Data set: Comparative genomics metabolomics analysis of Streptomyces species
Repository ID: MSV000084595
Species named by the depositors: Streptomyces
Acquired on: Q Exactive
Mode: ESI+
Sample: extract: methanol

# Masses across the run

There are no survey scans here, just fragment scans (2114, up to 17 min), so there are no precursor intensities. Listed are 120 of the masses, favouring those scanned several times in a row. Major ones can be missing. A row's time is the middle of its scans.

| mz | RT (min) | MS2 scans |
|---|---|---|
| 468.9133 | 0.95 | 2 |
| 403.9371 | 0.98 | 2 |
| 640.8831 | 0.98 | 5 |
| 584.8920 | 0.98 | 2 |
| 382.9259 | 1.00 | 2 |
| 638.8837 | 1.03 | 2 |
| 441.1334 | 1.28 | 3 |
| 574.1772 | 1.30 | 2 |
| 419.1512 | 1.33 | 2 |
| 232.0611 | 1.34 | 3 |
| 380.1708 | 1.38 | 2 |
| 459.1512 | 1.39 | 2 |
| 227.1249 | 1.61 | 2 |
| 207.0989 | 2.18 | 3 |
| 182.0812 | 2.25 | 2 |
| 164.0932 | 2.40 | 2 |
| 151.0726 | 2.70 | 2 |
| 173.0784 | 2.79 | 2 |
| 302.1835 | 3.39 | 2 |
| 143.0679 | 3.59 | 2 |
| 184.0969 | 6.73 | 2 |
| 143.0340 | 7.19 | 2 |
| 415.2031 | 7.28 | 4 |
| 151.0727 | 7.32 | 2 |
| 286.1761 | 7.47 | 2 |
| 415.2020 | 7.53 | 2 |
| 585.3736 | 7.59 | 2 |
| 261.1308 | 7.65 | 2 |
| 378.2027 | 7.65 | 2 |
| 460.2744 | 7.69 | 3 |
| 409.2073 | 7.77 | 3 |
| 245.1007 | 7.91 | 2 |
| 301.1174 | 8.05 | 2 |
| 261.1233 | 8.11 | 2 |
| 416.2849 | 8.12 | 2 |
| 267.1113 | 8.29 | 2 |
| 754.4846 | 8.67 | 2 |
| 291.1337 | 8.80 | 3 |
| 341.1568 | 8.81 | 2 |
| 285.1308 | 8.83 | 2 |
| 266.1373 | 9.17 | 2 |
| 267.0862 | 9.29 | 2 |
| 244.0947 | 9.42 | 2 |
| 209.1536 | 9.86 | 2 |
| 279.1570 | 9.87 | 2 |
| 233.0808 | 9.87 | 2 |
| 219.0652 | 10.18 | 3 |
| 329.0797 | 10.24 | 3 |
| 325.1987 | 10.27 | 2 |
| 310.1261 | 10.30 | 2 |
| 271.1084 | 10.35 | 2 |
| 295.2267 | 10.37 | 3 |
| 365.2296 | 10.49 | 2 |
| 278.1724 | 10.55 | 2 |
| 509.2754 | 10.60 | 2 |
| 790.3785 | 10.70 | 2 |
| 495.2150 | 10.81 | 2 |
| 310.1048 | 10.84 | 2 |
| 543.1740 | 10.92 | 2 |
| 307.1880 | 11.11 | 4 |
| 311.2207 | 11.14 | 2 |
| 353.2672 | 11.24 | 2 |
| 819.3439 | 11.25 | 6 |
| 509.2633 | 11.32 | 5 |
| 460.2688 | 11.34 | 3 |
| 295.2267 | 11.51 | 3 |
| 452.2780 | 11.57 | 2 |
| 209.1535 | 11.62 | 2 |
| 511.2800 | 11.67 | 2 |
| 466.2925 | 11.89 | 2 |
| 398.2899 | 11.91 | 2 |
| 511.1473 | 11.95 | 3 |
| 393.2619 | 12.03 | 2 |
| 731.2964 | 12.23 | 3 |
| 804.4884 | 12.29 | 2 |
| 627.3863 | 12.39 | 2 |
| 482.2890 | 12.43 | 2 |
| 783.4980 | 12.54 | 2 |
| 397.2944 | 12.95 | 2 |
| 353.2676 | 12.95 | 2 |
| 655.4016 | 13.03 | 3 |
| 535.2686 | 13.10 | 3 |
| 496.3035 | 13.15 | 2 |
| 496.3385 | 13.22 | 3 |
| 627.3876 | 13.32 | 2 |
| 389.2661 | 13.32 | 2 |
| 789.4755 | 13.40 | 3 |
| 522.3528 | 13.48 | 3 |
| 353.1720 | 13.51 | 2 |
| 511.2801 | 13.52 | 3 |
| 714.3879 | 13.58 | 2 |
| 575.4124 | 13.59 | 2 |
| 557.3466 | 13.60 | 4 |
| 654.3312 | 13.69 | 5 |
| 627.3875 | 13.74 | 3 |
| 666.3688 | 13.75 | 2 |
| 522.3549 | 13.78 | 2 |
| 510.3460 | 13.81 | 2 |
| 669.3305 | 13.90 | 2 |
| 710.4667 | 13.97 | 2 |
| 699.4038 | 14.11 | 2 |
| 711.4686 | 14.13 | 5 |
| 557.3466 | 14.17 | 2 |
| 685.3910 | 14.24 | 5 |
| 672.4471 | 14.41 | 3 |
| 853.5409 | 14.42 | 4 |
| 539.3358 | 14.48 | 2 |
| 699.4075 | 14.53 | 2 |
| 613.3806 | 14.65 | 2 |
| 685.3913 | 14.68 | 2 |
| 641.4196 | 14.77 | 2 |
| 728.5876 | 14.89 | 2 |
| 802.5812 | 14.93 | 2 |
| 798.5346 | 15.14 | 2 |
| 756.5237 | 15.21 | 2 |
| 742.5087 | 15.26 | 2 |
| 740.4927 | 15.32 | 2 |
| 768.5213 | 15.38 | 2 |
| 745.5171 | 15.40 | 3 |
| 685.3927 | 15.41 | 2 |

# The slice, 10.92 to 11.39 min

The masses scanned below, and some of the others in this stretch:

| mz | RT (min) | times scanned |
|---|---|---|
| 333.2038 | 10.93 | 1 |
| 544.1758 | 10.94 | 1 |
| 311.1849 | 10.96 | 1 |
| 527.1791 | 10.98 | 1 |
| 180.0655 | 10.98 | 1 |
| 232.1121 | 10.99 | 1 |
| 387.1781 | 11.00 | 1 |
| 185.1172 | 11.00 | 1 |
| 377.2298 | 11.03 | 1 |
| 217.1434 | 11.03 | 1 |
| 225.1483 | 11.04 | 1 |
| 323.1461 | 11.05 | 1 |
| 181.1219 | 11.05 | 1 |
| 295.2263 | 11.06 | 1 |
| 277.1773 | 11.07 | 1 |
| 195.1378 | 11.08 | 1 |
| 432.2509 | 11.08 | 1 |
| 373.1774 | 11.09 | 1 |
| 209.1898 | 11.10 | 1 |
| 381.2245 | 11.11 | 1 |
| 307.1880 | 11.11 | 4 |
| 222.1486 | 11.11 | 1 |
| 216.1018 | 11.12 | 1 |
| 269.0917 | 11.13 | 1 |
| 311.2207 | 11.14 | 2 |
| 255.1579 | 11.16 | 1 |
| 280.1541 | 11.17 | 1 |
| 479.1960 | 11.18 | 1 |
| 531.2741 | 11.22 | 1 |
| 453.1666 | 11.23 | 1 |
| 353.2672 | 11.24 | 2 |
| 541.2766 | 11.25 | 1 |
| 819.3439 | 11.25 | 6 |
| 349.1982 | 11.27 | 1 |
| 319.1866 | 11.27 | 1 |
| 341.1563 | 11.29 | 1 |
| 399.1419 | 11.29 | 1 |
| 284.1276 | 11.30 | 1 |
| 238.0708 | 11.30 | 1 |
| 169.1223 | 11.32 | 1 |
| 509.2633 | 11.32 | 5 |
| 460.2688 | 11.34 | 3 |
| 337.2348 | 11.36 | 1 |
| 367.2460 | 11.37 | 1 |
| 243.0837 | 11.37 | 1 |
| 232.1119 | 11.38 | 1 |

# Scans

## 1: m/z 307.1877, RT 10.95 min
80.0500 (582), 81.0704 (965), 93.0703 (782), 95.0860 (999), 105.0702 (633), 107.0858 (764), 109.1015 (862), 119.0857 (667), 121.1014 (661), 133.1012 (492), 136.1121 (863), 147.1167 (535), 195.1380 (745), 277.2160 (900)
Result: Ion formula C16H28NaO4+; adduct and structure open. This ion alone may not settle the call. Estimated probability 0.93.
Fragment ions: 195.1380 C12H19O2+ | 147.1167 C11H15+ | 133.1012 C10H13+ | 121.1014 C9H13+ | 119.0857 C9H11+ | 109.1015 C8H13+ | 107.0858 C8H11+ | 105.0702 C8H9+ | 95.0860 C7H11+ | 93.0703 C7H9+ | 81.0704 C6H9+

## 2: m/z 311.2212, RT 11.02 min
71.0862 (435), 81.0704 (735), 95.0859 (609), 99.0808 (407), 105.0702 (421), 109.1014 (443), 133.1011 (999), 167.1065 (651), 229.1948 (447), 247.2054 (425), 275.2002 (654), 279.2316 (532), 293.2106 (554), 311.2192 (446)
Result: Ion formula C18H31O4+; adduct and structure open. Estimated probability 1.00.
Fragment ions: 311.2192 C18H31O4+ precursor | 275.2002 C18H27O2+ (2 H2O lost) | 247.2054 C17H27O+ (CH2O2 + H2O lost) | 229.1948 C17H25+ | 167.1065 C10H15O2+ | 133.1011 C10H13+ | 109.1014 C8H13+ | 105.0702 C8H9+ | 99.0808 C6H11O+ | 95.0859 C7H11+ | 81.0704 C6H9+ | 71.0862 C5H11+

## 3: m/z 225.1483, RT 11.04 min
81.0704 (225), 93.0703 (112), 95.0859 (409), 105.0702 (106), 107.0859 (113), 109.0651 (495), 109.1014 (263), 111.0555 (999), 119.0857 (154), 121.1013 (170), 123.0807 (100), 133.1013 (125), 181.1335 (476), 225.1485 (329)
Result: C13H21O3+; most likely C13H20O3 as [M+H]+. No structure assigned. Estimated probability 0.75.
Fragment ions: 225.1485 C13H21O3+ precursor | 133.1013 C10H13+ (C3H8O3 lost) | 123.0807 C8H11O+ | 121.1013 C9H13+ | 119.0857 C9H11+ | 109.1014 C8H13+ | 109.0651 C7H9O+ | 107.0859 C8H11+ | 105.0702 C8H9+ | 95.0859 C7H11+ | 93.0703 C7H9+ | 81.0704 C6H9+

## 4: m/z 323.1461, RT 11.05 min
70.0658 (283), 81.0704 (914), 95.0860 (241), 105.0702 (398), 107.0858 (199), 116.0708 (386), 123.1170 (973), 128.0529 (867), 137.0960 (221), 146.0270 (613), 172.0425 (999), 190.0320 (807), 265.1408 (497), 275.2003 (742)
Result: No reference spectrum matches. Tentative formulas, best first: C13H27N2O3S2+, score 0.20. By mass alone: 137.0960 C9H13O+, 123.1170 C9H15+, 116.0708 C5H10NO2+, 107.0858 C8H11+, 105.0702 C8H9+, 95.0860 C7H11+, 81.0704 C6H9+, 70.0658 C4H8N+. Possible markers: 70.0658 (proline immonium).

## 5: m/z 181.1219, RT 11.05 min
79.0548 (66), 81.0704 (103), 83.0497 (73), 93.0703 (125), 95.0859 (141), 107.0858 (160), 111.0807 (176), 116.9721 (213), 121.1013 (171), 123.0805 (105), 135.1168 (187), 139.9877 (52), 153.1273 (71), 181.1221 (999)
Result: C11H17O2+; most likely C11H16O2 as [M+H]+. No structure assigned. Estimated probability 0.86.
Fragment ions: 181.1221 C11H17O2+ precursor | 153.1273 C10H17O+ (CO lost) | 135.1168 C10H15+ (CH2O2 lost) | 123.0805 C8H11O+ (C3H6O lost) | 121.1013 C9H13+ (C2H4O2 lost) | 111.0807 C7H11O+ (C4H6O lost) | 107.0858 C8H11+ (C3H6O2 lost) | 95.0859 C7H11+ (C4H6O2 lost) | 93.0703 C7H9+ (C4H8O2 lost) | 83.0497 C5H7O+ (C6H10O lost) | 81.0704 C6H9+ | 79.0548 C6H7+

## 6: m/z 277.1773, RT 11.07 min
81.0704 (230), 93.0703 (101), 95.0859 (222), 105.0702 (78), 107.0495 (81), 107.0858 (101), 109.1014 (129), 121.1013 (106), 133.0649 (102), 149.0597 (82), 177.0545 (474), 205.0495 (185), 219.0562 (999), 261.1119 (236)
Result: Ion formula C15H26NaO3+; adduct and structure open. A better scan would help confirm this. Some main peaks are unassigned, so the spectrum may be mixed.

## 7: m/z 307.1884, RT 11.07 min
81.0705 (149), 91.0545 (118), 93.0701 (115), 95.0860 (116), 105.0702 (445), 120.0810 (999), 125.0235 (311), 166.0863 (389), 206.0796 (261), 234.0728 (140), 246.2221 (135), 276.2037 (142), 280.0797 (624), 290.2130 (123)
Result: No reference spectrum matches. No confident formula. By mass alone: 120.0810 C8H10N+, 105.0702 C8H9+, 95.0860 C7H11+, 93.0701 C7H9+, 91.0545 C7H7+, 81.0705 C6H9+. Possible markers: 120.0810 (phenylalanine immonium).

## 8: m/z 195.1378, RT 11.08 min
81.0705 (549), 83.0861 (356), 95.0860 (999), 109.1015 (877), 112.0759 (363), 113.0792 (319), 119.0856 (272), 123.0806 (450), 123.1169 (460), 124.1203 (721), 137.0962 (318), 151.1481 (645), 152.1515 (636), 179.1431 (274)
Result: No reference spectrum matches. No confident formula. Precursor loses CO2 to 151.1481. By mass alone: 151.1481 C11H19+, 137.0962 C9H13O+, 123.1169 C9H15+, 123.0806 C8H11O+, 119.0856 C9H11+, 109.1015 C8H13+, 95.0860 C7H11+, 83.0861 C6H11+, 81.0705 C6H9+.

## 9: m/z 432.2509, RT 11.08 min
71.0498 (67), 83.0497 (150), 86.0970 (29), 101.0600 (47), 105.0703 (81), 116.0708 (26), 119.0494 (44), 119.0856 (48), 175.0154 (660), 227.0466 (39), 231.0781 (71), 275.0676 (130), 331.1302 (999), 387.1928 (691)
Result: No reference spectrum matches. Tentative formulas, best first: C21H39NO6P+, score 0.47. By mass alone: 105.0703 C8H9+, 83.0497 C5H7O+, 71.0498 C4H7O+.

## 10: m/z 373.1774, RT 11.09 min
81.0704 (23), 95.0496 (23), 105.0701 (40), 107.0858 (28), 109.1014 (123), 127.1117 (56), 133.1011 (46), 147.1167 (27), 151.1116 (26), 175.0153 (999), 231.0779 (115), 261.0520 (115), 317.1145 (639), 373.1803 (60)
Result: Best ion formula, uncertain: C20H30KO4+. This ion alone may not settle the call. Estimated probability 0.66.
Fragment ions: 373.1803 C20H30KO4+ precursor | 231.0779 C12H16KO2+ | 175.0153 C8H8KO2+ | 133.1011 C10H13+ | 127.1117 C8H15O+ | 109.1014 C8H13+

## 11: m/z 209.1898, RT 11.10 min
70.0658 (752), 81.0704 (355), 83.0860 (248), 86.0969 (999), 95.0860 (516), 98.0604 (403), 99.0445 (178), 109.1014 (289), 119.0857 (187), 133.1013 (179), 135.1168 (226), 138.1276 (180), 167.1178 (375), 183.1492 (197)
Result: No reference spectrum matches. No confident formula. By mass alone: 138.1276 C9H16N+, 135.1168 C10H15+, 109.1014 C8H13+, 95.0860 C7H11+, 83.0860 C6H11+, 81.0704 C6H9+.

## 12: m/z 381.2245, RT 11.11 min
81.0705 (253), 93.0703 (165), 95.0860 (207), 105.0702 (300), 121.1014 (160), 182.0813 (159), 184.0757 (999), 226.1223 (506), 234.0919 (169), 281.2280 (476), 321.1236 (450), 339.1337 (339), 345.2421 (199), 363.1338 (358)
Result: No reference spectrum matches. No confident formula. By mass alone: 121.1014 C9H13+, 105.0702 C8H9+, 95.0860 C7H11+, 93.0703 C7H9+, 81.0705 C6H9+.

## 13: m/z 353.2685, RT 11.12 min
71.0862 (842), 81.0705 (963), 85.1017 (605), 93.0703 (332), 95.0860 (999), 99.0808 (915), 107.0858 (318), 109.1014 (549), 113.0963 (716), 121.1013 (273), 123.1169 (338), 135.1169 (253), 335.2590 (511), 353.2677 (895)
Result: Ion formula C21H37O4+; adduct and structure open. Estimated probability 1.00.
Fragment ions: 353.2677 C21H37O4+ precursor | 335.2590 C21H35O3+ (H2O lost) | 135.1169 C10H15+ | 123.1169 C9H15+ | 121.1013 C9H13+ | 113.0963 C7H13O+ | 109.1014 C8H13+ | 107.0858 C8H11+ | 99.0808 C6H11O+ | 95.0860 C7H11+ | 93.0703 C7H9+ | 85.1017 C6H13+ | 81.0705 C6H9+ | 71.0862 C5H11+

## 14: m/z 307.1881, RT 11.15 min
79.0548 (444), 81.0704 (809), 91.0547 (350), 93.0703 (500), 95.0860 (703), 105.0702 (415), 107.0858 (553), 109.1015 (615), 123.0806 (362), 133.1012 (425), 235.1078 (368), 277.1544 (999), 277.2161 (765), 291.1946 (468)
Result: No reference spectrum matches. No confident formula. By mass alone: 123.0806 C8H11O+, 109.1015 C8H13+, 107.0858 C8H11+, 105.0702 C8H9+, 95.0860 C7H11+, 93.0703 C7H9+, 91.0547 C7H7+, 81.0704 C6H9+, 79.0548 C6H7+. Possible markers: 91.0547 (benzyl or tropylium).

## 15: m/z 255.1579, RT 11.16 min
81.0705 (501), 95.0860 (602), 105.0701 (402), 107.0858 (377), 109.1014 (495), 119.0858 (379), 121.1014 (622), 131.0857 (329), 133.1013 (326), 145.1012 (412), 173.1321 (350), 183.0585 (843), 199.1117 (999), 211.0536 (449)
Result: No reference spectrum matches. No confident formula. Precursor loses C6H10O4 to 109.1014. By mass alone: 133.1013 C10H13+, 121.1014 C9H13+, 119.0858 C9H11+, 109.1014 C8H13+, 107.0858 C8H11+, 105.0701 C8H9+, 95.0860 C7H11+, 81.0705 C6H9+.

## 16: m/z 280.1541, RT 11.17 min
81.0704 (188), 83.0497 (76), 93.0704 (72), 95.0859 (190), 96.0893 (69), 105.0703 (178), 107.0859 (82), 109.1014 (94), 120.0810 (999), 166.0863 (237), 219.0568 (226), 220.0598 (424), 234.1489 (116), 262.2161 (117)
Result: Ion formula C15H22NO4+; adduct and structure open. Estimated probability 1.00.
Fragment ions: 234.1489 C14H20NO2+ (CH2O2 lost) | 166.0863 C9H12NO2+ | 120.0810 C8H10N+ | 109.1014 C8H13+ | 107.0859 C8H11+ | 105.0703 C8H9+ | 95.0859 C7H11+ | 93.0704 C7H9+ | 83.0497 C5H7O+ | 81.0704 C6H9+

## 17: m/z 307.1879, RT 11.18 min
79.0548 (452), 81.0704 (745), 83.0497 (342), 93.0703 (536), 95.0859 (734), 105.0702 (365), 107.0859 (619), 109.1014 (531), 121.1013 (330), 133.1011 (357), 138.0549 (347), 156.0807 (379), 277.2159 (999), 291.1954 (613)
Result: C16H28NaO4+; most likely C16H28O4 as [M+Na]+. No structure assigned. A better scan would help confirm this. Estimated probability 0.75.
Fragment ions: 133.1011 C10H13+ | 121.1013 C9H13+ | 109.1014 C8H13+ | 107.0859 C8H11+ | 105.0702 C8H9+ | 95.0859 C7H11+ | 93.0703 C7H9+ | 83.0497 C5H7O+ | 81.0704 C6H9+ | 79.0548 C6H7+

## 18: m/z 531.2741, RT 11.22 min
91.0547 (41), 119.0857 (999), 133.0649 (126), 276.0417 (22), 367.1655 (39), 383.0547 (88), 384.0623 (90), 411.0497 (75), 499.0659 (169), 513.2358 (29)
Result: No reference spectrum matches. Tentative formulas, best first: C33H39O6+, score 0.54. If C33H39O6+: fragments: 133.0649 C9H9O+, 119.0857 C9H11+, 91.0547 C7H7+.

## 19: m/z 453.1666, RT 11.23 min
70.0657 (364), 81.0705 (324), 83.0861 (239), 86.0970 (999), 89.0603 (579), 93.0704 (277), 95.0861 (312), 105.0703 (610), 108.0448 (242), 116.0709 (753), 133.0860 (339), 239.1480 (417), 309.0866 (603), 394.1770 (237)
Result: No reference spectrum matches. Tentative formulas, best first: C19H30N2NaO7S+, score 0.10. By mass alone: 133.0860 C6H13O3+, 116.0709 C5H10NO2+, 108.0448 C6H6NO+, 105.0703 C8H9+, 95.0861 C7H11+, 93.0704 C7H9+, 89.0603 C4H9O2+, 86.0970 C5H12N+, 83.0861 C6H11+, 81.0705 C6H9+, 70.0657 C4H8N+. Possible markers: 133.0860 (polyethylene glycol unit), 89.0603 (polyethylene glycol unit), 86.0970 (leucine or isoleucine immonium).

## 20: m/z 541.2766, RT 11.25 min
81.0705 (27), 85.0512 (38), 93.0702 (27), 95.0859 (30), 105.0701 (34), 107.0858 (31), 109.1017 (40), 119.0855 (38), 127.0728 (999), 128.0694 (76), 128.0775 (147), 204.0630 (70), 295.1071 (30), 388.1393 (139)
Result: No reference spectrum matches. No confident formula.

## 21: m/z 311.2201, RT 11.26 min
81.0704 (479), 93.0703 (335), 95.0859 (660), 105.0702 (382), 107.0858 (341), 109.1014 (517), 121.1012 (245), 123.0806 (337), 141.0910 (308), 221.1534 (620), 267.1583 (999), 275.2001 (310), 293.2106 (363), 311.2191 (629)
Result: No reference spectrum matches. No confident formula. Precursor loses H2O to 293.2106, 2 H2O to 275.2001. By mass alone: 141.0910 C8H13O2+, 123.0806 C8H11O+, 121.1012 C9H13+, 109.1014 C8H13+, 107.0858 C8H11+, 105.0702 C8H9+, 95.0859 C7H11+, 93.0703 C7H9+, 81.0704 C6H9+.

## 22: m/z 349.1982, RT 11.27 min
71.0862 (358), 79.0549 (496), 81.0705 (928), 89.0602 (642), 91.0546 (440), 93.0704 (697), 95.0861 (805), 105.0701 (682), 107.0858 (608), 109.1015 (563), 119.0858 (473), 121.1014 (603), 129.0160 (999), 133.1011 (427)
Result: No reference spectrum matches. Tentative formulas, best first: C18H30NaO5+, score 0.18. By mass alone: 133.1011 C10H13+, 121.1014 C9H13+, 119.0858 C9H11+, 109.1015 C8H13+, 107.0858 C8H11+, 105.0701 C8H9+, 95.0861 C7H11+, 93.0704 C7H9+, 91.0546 C7H7+, 89.0602 C4H9O2+, 81.0705 C6H9+, 79.0549 C6H7+, 71.0862 C5H11+. Possible markers: 91.0546 (benzyl or tropylium), 89.0602 (polyethylene glycol unit).

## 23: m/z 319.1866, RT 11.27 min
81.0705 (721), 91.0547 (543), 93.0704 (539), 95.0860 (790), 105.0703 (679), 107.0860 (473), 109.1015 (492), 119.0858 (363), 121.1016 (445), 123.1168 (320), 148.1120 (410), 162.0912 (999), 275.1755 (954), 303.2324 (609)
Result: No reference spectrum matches. No confident formula. By mass alone: 123.1168 C9H15+, 121.1016 C9H13+, 119.0858 C9H11+, 109.1015 C8H13+, 107.0860 C8H11+, 105.0703 C8H9+, 95.0860 C7H11+, 93.0704 C7H9+, 91.0547 C7H7+, 81.0705 C6H9+. Possible markers: 91.0547 (benzyl or tropylium).

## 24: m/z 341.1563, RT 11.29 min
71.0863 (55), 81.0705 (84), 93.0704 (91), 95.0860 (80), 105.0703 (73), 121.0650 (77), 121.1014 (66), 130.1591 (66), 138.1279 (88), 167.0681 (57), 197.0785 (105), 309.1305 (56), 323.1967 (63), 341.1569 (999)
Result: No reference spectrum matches. No confident formula. Precursor loses CH4O to 309.1305. By mass alone: 138.1279 C9H16N+, 130.1591 C8H20N+, 121.1014 C9H13+, 121.0650 C8H9O+, 105.0703 C8H9+, 95.0860 C7H11+, 93.0704 C7H9+, 81.0705 C6H9+, 71.0863 C5H11+.

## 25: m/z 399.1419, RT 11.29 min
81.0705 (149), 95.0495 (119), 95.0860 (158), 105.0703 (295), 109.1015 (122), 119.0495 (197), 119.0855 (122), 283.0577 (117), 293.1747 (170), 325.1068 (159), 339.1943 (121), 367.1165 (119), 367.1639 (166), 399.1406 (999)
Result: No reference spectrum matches. No confident formula. Precursor loses CH4O to 367.1165. By mass alone: 119.0855 C9H11+, 109.1015 C8H13+, 105.0703 C8H9+, 95.0860 C7H11+, 95.0495 C6H7O+, 81.0705 C6H9+.

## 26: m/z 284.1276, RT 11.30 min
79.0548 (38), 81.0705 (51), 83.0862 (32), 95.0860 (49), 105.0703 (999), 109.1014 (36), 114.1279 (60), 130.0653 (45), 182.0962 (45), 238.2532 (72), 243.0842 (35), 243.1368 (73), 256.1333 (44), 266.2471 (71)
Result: Best ion formula, uncertain: C17H18NO3+. A better scan would help confirm this. Estimated probability 0.79.
Fragment ions: 256.1333 C16H18NO2+ (CO lost) | 182.0962 C13H12N+ | 130.0653 C9H8N+ | 105.0703 C8H9+ | 95.0860 C7H11+ | 81.0705 C6H9+

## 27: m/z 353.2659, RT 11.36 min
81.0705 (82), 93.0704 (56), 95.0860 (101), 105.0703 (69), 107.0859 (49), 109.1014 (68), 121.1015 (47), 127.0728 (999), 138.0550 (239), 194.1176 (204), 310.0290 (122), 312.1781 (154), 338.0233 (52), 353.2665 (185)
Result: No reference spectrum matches. No confident formula. By mass alone: 138.0550 C7H8NO2+, 109.1014 C8H13+, 105.0703 C8H9+, 95.0860 C7H11+, 93.0704 C7H9+, 81.0705 C6H9+.

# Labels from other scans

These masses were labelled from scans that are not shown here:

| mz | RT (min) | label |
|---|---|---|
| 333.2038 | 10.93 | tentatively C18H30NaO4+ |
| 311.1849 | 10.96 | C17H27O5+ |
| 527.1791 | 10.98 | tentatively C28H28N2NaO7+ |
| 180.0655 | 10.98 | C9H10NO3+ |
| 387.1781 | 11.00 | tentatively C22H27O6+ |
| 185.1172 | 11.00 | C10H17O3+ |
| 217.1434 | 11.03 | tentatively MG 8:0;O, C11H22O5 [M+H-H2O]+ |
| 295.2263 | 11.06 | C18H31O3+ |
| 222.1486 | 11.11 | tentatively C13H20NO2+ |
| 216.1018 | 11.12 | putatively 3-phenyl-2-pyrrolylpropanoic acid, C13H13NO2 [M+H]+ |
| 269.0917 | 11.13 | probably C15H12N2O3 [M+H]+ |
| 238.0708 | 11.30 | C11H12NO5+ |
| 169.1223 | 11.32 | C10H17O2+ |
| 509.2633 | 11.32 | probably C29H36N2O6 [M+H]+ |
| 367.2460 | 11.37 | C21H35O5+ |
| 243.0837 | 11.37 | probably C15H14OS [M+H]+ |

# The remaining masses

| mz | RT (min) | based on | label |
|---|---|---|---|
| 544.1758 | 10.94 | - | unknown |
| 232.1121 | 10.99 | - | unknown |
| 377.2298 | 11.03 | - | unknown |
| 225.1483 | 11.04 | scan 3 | probably C13H20O3 [M+H]+ |
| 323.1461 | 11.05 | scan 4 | unknown |
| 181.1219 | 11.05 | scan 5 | probably C11H16O2 [M+H]+ |
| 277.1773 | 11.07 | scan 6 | probably C15H26NaO3+ (the spectrum may be mixed) |
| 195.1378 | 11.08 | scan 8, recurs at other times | unknown (perhaps background, or a peak's tail) |
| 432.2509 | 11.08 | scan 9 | unknown |
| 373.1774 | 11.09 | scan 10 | tentatively C20H30KO4+ |
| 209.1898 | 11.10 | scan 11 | unknown |
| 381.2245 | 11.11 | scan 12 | unknown |
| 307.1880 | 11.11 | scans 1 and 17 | probably C16H28O4 [M+Na]+ |
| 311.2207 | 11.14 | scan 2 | C18H31O4+ |
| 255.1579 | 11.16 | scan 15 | unknown |
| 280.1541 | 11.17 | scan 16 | C15H22NO4+ |
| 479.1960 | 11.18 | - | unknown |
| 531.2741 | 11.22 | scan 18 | unknown |
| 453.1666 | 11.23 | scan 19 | unknown |
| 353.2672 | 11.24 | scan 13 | C21H37O4+ |
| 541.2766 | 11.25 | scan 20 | unknown |
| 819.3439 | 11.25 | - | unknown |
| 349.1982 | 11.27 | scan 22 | unknown |
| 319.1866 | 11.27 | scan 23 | unknown |
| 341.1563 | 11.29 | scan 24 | unknown |
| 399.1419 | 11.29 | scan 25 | unknown |
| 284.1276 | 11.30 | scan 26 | tentatively C17H18NO3+ |
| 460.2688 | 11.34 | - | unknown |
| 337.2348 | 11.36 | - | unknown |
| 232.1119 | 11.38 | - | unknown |